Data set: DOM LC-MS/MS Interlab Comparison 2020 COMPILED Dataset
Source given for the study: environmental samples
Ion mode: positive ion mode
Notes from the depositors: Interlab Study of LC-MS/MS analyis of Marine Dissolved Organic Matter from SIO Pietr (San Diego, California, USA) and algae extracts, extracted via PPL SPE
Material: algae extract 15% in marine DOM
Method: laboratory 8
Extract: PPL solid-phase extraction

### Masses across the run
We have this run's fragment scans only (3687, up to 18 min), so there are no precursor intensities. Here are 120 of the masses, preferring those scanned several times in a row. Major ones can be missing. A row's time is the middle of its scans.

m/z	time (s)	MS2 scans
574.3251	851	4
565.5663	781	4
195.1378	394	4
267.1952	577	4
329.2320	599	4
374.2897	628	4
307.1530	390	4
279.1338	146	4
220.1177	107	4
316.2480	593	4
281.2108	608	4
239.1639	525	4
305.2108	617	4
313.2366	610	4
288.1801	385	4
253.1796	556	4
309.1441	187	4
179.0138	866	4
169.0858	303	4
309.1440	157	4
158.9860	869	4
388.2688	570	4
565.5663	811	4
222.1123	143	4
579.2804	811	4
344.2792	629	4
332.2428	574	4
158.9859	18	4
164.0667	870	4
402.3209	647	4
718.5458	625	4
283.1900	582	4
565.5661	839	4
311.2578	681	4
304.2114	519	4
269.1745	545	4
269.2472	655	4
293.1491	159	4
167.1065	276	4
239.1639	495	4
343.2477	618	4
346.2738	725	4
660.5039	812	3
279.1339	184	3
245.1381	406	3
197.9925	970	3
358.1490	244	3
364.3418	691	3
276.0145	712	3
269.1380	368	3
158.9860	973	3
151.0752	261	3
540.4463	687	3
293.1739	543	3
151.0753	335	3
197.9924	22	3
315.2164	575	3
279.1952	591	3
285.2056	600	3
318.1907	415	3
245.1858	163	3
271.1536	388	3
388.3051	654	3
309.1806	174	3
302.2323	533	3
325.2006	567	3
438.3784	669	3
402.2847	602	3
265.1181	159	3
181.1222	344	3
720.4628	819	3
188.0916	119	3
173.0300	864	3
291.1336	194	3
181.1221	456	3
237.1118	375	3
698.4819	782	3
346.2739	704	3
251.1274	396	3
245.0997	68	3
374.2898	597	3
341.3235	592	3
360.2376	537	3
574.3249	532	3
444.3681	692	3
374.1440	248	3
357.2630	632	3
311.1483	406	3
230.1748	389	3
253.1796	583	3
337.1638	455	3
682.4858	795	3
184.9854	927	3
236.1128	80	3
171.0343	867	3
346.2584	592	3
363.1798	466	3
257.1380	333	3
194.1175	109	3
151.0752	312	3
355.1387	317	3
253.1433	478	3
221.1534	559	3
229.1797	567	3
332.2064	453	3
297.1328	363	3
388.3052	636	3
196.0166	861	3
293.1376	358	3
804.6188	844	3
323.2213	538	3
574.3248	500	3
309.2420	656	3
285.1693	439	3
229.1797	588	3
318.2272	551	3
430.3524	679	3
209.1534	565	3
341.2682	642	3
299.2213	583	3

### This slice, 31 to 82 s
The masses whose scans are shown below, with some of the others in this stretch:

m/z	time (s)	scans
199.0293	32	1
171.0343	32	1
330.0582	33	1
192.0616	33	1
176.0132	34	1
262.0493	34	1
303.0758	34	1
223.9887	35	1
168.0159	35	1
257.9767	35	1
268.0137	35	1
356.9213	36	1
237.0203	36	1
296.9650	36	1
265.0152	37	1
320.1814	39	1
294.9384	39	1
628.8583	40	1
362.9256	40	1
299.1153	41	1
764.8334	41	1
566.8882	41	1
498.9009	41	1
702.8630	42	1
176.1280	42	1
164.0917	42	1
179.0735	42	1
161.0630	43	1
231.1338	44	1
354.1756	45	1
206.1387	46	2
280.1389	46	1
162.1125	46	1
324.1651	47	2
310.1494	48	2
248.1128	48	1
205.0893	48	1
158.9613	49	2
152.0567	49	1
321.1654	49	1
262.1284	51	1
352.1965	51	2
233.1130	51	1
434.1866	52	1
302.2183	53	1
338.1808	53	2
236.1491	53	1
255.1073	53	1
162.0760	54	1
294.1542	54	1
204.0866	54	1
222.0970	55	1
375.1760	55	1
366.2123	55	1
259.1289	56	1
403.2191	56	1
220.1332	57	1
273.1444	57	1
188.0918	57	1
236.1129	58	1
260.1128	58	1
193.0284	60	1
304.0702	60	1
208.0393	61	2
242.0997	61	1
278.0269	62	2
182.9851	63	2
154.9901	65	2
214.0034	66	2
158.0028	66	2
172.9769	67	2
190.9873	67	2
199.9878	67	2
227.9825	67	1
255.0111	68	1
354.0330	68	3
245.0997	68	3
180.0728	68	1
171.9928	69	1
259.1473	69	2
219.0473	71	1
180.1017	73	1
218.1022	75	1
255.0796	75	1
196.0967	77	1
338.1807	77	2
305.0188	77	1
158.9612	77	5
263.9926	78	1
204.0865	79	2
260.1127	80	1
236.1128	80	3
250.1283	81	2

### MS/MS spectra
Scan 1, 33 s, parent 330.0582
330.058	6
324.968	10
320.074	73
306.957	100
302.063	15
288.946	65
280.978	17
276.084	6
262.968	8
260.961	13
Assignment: Likely inorganic or metal-containing ion.

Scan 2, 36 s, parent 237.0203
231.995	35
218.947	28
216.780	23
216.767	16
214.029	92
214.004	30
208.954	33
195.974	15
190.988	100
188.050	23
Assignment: No formula scored well. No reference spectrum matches.

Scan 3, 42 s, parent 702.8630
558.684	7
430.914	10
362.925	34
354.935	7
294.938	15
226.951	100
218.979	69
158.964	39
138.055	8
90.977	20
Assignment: Likely salt cluster ion.

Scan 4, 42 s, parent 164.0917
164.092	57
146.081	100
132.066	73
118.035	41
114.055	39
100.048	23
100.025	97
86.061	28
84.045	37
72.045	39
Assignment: Precursor loses H2O to 146.081, CH4O to 132.066. Small ions: 146.081 C6H12NO3+, 132.066 C5H10NO3+, 86.061 C4H8NO+. No formula scored well. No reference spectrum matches.

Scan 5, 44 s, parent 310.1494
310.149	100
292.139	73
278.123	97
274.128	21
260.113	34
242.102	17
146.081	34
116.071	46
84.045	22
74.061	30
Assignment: C12H24NO8+; most likely C12H23NO8 as [M+H]+. No structure assigned. Likely class: Organooxygen compounds.
Fragment ions: 74.061 C3H8NO+; 84.045 C4H6NO+; 116.071 C5H10NO2+; 146.081 C6H12NO3+; 242.102 C11H16NO5+; 260.113 C11H18NO6+; 274.128 C12H20NO6+; 278.123 C11H20NO7+; 292.139 C12H22NO7+; 310.149 C12H24NO8+ (precursor)

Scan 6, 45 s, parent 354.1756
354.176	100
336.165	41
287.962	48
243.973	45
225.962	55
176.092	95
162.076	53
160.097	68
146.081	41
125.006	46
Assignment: C14H28NO9+; most likely C14H27NO9 as [M+H]+. No structure assigned.
Fragment ions: 146.081 C6H12NO3+; 160.097 C7H14NO3+; 162.076 C6H12NO4+; 176.092 C7H14NO4+; 336.165 C14H26NO8+; 354.176 C14H28NO9+ (precursor)

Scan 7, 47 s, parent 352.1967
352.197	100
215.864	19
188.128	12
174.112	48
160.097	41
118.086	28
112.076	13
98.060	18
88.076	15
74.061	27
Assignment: C15H30NO8+; most likely C15H29NO8 as [M+H]+. No structure assigned. Likely class: Organooxygen compounds.
Fragment ions: 74.061 C3H8NO+; 88.076 C4H10NO+; 98.060 C5H8NO+; 112.076 C6H10NO+; 118.086 C5H12NO2+; 160.097 C7H14NO3+; 174.112 C8H16NO3+; 188.128 C9H18NO3+; 352.197 C15H30NO8+ (precursor)

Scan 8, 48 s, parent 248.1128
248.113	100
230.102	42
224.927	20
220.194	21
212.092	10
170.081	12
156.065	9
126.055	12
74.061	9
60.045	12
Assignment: Composition C10H18NO6+; not identified further.
Fragment ions: 60.045 C2H6NO+; 74.061 C3H8NO+; 126.055 C6H8NO2+; 156.065 C7H10NO3+; 170.081 C8H12NO3+; 212.092 C10H14NO4+; 230.102 C10H16NO5+; 248.113 C10H18NO6+ (precursor)

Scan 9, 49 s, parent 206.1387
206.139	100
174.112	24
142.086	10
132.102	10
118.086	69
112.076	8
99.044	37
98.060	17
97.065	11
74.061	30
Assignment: Composition C9H20NO4+; not identified further.
Fragment ions: 74.061 C3H8NO+; 97.065 C6H9O+; 98.060 C5H8NO+; 99.044 C5H7O2+; 112.076 C6H10NO+; 118.086 C5H12NO2+; 132.102 C6H14NO2+; 142.086 C7H12NO2+; 174.112 C8H16NO3+; 206.139 C9H20NO4+ (precursor)

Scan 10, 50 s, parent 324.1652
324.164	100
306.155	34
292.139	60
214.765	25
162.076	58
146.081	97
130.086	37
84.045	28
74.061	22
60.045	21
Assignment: Composition C13H26NO8+; not identified further. Likely class: Organooxygen compounds.
Fragment ions: 60.045 C2H6NO+; 74.061 C3H8NO+; 84.045 C4H6NO+; 130.086 C6H12NO2+; 146.081 C6H12NO3+; 162.076 C6H12NO4+; 292.139 C12H22NO7+; 306.155 C13H24NO7+; 324.164 C13H26NO8+ (precursor)

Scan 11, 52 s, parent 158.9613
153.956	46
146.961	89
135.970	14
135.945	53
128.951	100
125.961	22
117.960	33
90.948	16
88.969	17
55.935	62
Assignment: Likely salt cluster ion.

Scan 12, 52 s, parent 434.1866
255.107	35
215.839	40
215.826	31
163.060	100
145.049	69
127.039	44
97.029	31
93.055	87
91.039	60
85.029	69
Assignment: C15H32NO13+; most likely C15H28O13 as [M+NH4]+. No structure assigned.
Ranked candidates for C15H28O13 [M+NH4]+: OCC(O)COC1OC(COC2OC(CO)C(O)C(O)C2O)C(O)C(O)C1O 9%; OCC1OC(OCC(O)COC2OC(CO)C(O)C(O)C2O)C(O)C(O)C1O 5%; 2-(D-glucopyranosyloxy)-3-hydroxypropyl D-galactopyranoside, OCC(COC1OC(CO)C(O)C(O)C1O)OC1OC(CO)C(O)C(O)C1O 4%; none of these 82%
Fragment ions: 85.029 C4H5O2+; 91.039 C3H7O3+; 93.055 C3H9O3+; 97.029 C5H5O2+; 127.039 C6H7O3+; 145.049 C6H9O4+; 163.060 C6H11O5+; 255.107 C9H19O8+

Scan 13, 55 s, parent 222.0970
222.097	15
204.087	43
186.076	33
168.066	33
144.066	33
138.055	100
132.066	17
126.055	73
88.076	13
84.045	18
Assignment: C8H16NO6+; most likely C8H15NO6 as [M+H]+. No structure assigned.
Fragment ions: 84.045 C4H6NO+; 88.076 C4H10NO+; 126.055 C6H8NO2+; 132.066 C5H10NO3+; 138.055 C7H8NO2+; 144.066 C6H10NO3+; 168.066 C8H10NO3+; 186.076 C8H12NO4+; 204.087 C8H14NO5+; 222.097 C8H16NO6+ (precursor)

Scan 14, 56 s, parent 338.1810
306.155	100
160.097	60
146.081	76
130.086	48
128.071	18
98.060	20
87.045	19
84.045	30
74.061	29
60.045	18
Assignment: C14H28NO8+; most likely C14H27NO8 as [M+H]+. No structure assigned. Likely class: Organooxygen compounds.
Fragment ions: 60.045 C2H6NO+; 74.061 C3H8NO+; 84.045 C4H6NO+; 87.045 C4H7O2+; 98.060 C5H8NO+; 128.071 C6H10NO2+; 130.086 C6H12NO2+; 146.081 C6H12NO3+; 160.097 C7H14NO3+; 306.155 C13H24NO7+

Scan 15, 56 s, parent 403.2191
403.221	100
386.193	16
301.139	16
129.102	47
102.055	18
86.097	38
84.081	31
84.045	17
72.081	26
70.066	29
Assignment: Precursor loses NH3 to 386.193. Tentative formulas, best first: C17H31N4O7+ 0.61. If right, neutral C17H30N4O7, [M+H]+. Assuming C17H31N4O7+: fragments: 386.193 C17H28N3O7+, 301.139 C13H21N2O6+, 129.102 C6H13N2O+, 102.055 C4H8NO2+, 86.097 C5H12N+, 84.081 C5H10N+, 84.045 C4H6NO+, 72.081 C4H10N+, 70.066 C4H8N+. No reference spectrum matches.

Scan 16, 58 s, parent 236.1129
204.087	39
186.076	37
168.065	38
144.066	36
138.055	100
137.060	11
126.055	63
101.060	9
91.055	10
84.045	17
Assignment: [M+H]+ of C9H17NO6; probably Methyl 2-acetamido-2-deoxy-glucopyranoside, COC1OC(CO)C(O)C(O)C1NC(C)=O or a near isomer. Likely class: Organooxygen compounds.
Fragment ions: 84.045 C4H6NO+; 91.055 C7H7+; 101.060 C5H9O2+; 126.055 C6H8NO2+; 137.060 C8H9O2+; 138.055 C7H8NO2+; 144.066 C6H10NO3+; 168.065 C8H10NO3+; 186.076 C8H12NO4+; 204.087 C8H14NO5+

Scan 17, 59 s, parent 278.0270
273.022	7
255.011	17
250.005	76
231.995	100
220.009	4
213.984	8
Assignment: Likely metal adduct ion.

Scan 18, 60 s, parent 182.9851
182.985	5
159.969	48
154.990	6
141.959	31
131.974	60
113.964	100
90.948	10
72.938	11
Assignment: Likely inorganic or metal-containing ion.

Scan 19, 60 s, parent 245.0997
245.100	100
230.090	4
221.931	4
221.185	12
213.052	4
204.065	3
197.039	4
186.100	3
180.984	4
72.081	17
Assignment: No formula scored well. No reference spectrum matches.

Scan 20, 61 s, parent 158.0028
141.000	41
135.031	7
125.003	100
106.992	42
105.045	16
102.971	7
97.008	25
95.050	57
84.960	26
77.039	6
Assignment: No formula scored well. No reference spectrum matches.

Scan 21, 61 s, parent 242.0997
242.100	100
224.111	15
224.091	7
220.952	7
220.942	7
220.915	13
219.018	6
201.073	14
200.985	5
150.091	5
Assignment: Composition C9H17NNaO5+; not identified further. Another ion of the same compound would help confirm this.

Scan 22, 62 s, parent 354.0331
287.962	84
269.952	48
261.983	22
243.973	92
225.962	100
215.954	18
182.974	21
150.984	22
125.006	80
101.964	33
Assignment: Likely inorganic or metal-containing ion.

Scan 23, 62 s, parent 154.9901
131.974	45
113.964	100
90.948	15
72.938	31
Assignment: Likely inorganic or metal-containing ion.

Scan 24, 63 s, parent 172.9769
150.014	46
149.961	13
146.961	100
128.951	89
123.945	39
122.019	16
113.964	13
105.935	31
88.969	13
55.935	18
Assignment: Likely inorganic or metal-containing ion.

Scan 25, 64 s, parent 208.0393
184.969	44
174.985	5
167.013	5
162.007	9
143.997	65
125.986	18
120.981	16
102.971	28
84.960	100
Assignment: Likely calcium adduct ion: CaC7H10N3O2+.

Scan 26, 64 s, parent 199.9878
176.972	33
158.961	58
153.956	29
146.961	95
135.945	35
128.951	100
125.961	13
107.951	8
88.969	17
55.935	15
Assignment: Likely inorganic or metal-containing ion.

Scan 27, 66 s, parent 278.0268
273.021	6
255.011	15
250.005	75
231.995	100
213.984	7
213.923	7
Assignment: Likely metal adduct ion.

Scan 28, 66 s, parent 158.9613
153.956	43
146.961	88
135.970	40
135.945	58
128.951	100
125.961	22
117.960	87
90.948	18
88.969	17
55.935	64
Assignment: Likely salt cluster ion.

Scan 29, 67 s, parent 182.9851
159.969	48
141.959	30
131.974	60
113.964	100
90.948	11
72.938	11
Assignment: Likely inorganic or metal-containing ion.

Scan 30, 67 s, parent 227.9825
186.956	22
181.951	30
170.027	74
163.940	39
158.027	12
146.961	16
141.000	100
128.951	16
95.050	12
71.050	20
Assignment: Likely inorganic or metal-containing ion.

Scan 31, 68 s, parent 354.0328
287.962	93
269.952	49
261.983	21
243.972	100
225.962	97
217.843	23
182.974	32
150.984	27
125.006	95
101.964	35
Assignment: Likely inorganic or metal-containing ion.

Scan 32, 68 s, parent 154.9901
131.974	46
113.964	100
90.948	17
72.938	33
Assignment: Likely inorganic or metal-containing ion.

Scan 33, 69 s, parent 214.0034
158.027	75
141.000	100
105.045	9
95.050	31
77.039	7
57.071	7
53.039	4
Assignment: Small ions: 105.045 C6H5N2+. No formula scored well. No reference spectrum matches.

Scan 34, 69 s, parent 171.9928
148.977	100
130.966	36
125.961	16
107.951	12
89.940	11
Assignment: Likely inorganic or metal-containing ion.

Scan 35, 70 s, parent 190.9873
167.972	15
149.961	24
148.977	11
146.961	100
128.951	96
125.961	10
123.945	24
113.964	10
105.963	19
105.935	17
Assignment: Likely inorganic or metal-containing ion.

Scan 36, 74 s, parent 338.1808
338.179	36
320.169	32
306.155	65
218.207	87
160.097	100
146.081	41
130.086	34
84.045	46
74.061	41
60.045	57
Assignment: C14H28NO8+; most likely C14H27NO8 as [M+H]+. No structure assigned.
Fragment ions: 60.045 C2H6NO+; 74.061 C3H8NO+; 84.045 C4H6NO+; 130.086 C6H12NO2+; 146.081 C6H12NO3+; 160.097 C7H14NO3+; 306.155 C13H24NO7+; 338.179 C14H28NO8+ (precursor)

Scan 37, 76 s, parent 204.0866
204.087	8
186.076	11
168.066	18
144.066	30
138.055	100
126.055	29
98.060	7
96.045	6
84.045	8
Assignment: Composition C8H14NO5+; not identified further. Possibly formed in the source.
Fragment ions: 84.045 C4H6NO+; 96.045 C5H6NO+; 98.060 C5H8NO+; 126.055 C6H8NO2+; 138.055 C7H8NO2+; 144.066 C6H10NO3+; 168.066 C8H10NO3+; 186.076 C8H12NO4+; 204.087 C8H14NO5+ (precursor)

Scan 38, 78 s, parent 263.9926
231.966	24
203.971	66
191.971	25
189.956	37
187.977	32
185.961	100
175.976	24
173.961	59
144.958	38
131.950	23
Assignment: Likely inorganic or metal-containing ion.

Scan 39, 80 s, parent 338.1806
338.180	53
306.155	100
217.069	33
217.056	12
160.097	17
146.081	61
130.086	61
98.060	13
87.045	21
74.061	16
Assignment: C14H28NO8+; most likely C14H27NO8 as [M+H]+. No structure assigned. Likely class: Organooxygen compounds.
Fragment ions: 74.061 C3H8NO+; 87.045 C4H7O2+; 98.060 C5H8NO+; 130.086 C6H12NO2+; 146.081 C6H12NO3+; 160.097 C7H14NO3+; 306.155 C13H24NO7+; 338.180 C14H28NO8+ (precursor)

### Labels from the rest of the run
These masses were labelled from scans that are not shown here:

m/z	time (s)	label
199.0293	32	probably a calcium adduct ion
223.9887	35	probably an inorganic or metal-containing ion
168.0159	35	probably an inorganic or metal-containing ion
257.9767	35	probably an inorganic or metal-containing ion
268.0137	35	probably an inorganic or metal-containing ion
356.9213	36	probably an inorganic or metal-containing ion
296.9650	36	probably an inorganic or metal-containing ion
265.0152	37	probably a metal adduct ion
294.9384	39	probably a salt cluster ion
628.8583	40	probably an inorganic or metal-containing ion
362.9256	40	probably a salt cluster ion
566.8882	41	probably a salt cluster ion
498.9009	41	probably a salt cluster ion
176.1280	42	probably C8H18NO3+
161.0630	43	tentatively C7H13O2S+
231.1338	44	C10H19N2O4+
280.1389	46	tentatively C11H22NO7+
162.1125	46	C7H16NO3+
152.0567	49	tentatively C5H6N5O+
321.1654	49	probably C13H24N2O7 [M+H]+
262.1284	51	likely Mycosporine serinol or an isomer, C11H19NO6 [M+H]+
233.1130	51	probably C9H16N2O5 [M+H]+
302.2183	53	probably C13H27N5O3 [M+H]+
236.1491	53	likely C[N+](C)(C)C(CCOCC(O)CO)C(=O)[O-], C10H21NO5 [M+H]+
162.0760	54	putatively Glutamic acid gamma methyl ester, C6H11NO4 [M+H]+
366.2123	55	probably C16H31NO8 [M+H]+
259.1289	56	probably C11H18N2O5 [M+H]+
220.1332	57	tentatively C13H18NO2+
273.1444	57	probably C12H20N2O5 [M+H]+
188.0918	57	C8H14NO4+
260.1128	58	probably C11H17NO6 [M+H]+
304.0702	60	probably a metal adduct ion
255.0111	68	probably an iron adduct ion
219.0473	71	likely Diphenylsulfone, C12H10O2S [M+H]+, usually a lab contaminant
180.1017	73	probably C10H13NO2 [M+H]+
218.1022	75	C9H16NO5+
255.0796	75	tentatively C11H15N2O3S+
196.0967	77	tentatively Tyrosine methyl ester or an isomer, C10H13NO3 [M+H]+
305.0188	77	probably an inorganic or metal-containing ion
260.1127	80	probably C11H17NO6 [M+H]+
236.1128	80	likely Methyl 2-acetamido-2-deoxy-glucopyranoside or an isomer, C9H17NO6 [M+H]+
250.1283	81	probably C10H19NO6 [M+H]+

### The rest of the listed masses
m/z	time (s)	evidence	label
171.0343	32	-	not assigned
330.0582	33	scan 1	probably an inorganic or metal-containing ion
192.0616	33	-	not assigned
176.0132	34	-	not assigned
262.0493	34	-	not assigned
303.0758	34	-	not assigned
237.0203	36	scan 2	not assigned
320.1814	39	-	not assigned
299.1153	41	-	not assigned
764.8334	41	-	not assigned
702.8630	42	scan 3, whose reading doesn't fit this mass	not assigned
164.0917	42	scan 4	not assigned
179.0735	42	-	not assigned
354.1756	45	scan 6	probably C14H27NO9 [M+H]+
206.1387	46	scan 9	C9H20NO4+
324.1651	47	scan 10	C13H26NO8+
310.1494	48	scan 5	probably C12H23NO8 [M+H]+
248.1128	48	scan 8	C10H18NO6+
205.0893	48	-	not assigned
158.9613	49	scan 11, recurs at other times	probably a salt cluster ion (perhaps background, or a peak's tail)
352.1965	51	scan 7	probably C15H29NO8 [M+H]+
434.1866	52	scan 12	probably C15H28O13 [M+NH4]+
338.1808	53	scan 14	probably C14H27NO8 [M+H]+
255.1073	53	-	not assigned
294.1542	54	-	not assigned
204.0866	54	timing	probably [M+H-H2O]+ of the molecule that gives 222.0970 (C8H15NO6)
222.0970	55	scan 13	probably C8H15NO6 [M+H]+
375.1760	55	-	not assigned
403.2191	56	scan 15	not assigned
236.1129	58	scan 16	likely Methyl 2-acetamido-2-deoxy-glucopyranoside or an isomer, C9H17NO6 [M+H]+
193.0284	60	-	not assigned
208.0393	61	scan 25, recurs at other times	probably a calcium adduct ion (perhaps background, or a peak's tail)
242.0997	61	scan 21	probably C9H17NNaO5+
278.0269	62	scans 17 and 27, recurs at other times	probably a metal adduct ion (perhaps background, or a peak's tail)
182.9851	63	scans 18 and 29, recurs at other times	probably an inorganic or metal-containing ion (perhaps background, or a peak's tail)
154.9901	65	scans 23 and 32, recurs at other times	probably an inorganic or metal-containing ion (perhaps background, or a peak's tail)
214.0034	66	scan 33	not assigned
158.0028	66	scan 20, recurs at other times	not assigned (perhaps background, or a peak's tail)
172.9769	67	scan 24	probably an inorganic or metal-containing ion
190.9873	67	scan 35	probably an inorganic or metal-containing ion
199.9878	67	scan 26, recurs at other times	probably an inorganic or metal-containing ion (perhaps background, or a peak's tail)
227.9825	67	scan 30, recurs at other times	probably an inorganic or metal-containing ion (perhaps background, or a peak's tail)
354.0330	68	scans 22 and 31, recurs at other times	probably an inorganic or metal-containing ion (perhaps background, or a peak's tail)
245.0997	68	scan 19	not assigned
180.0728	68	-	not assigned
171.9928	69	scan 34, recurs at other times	probably an inorganic or metal-containing ion (perhaps background, or a peak's tail)
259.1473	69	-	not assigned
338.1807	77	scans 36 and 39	probably C14H27NO8 [M+H]+
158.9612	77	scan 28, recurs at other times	probably a salt cluster ion (perhaps background, or a peak's tail)
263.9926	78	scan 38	probably an inorganic or metal-containing ion
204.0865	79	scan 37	C8H14NO5+

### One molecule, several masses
- At 55 s, 2 masses probably come from one molecule, C8H15NO6: 222.0970 [M+H]+ and 204.0866 [M+H-H2O]+.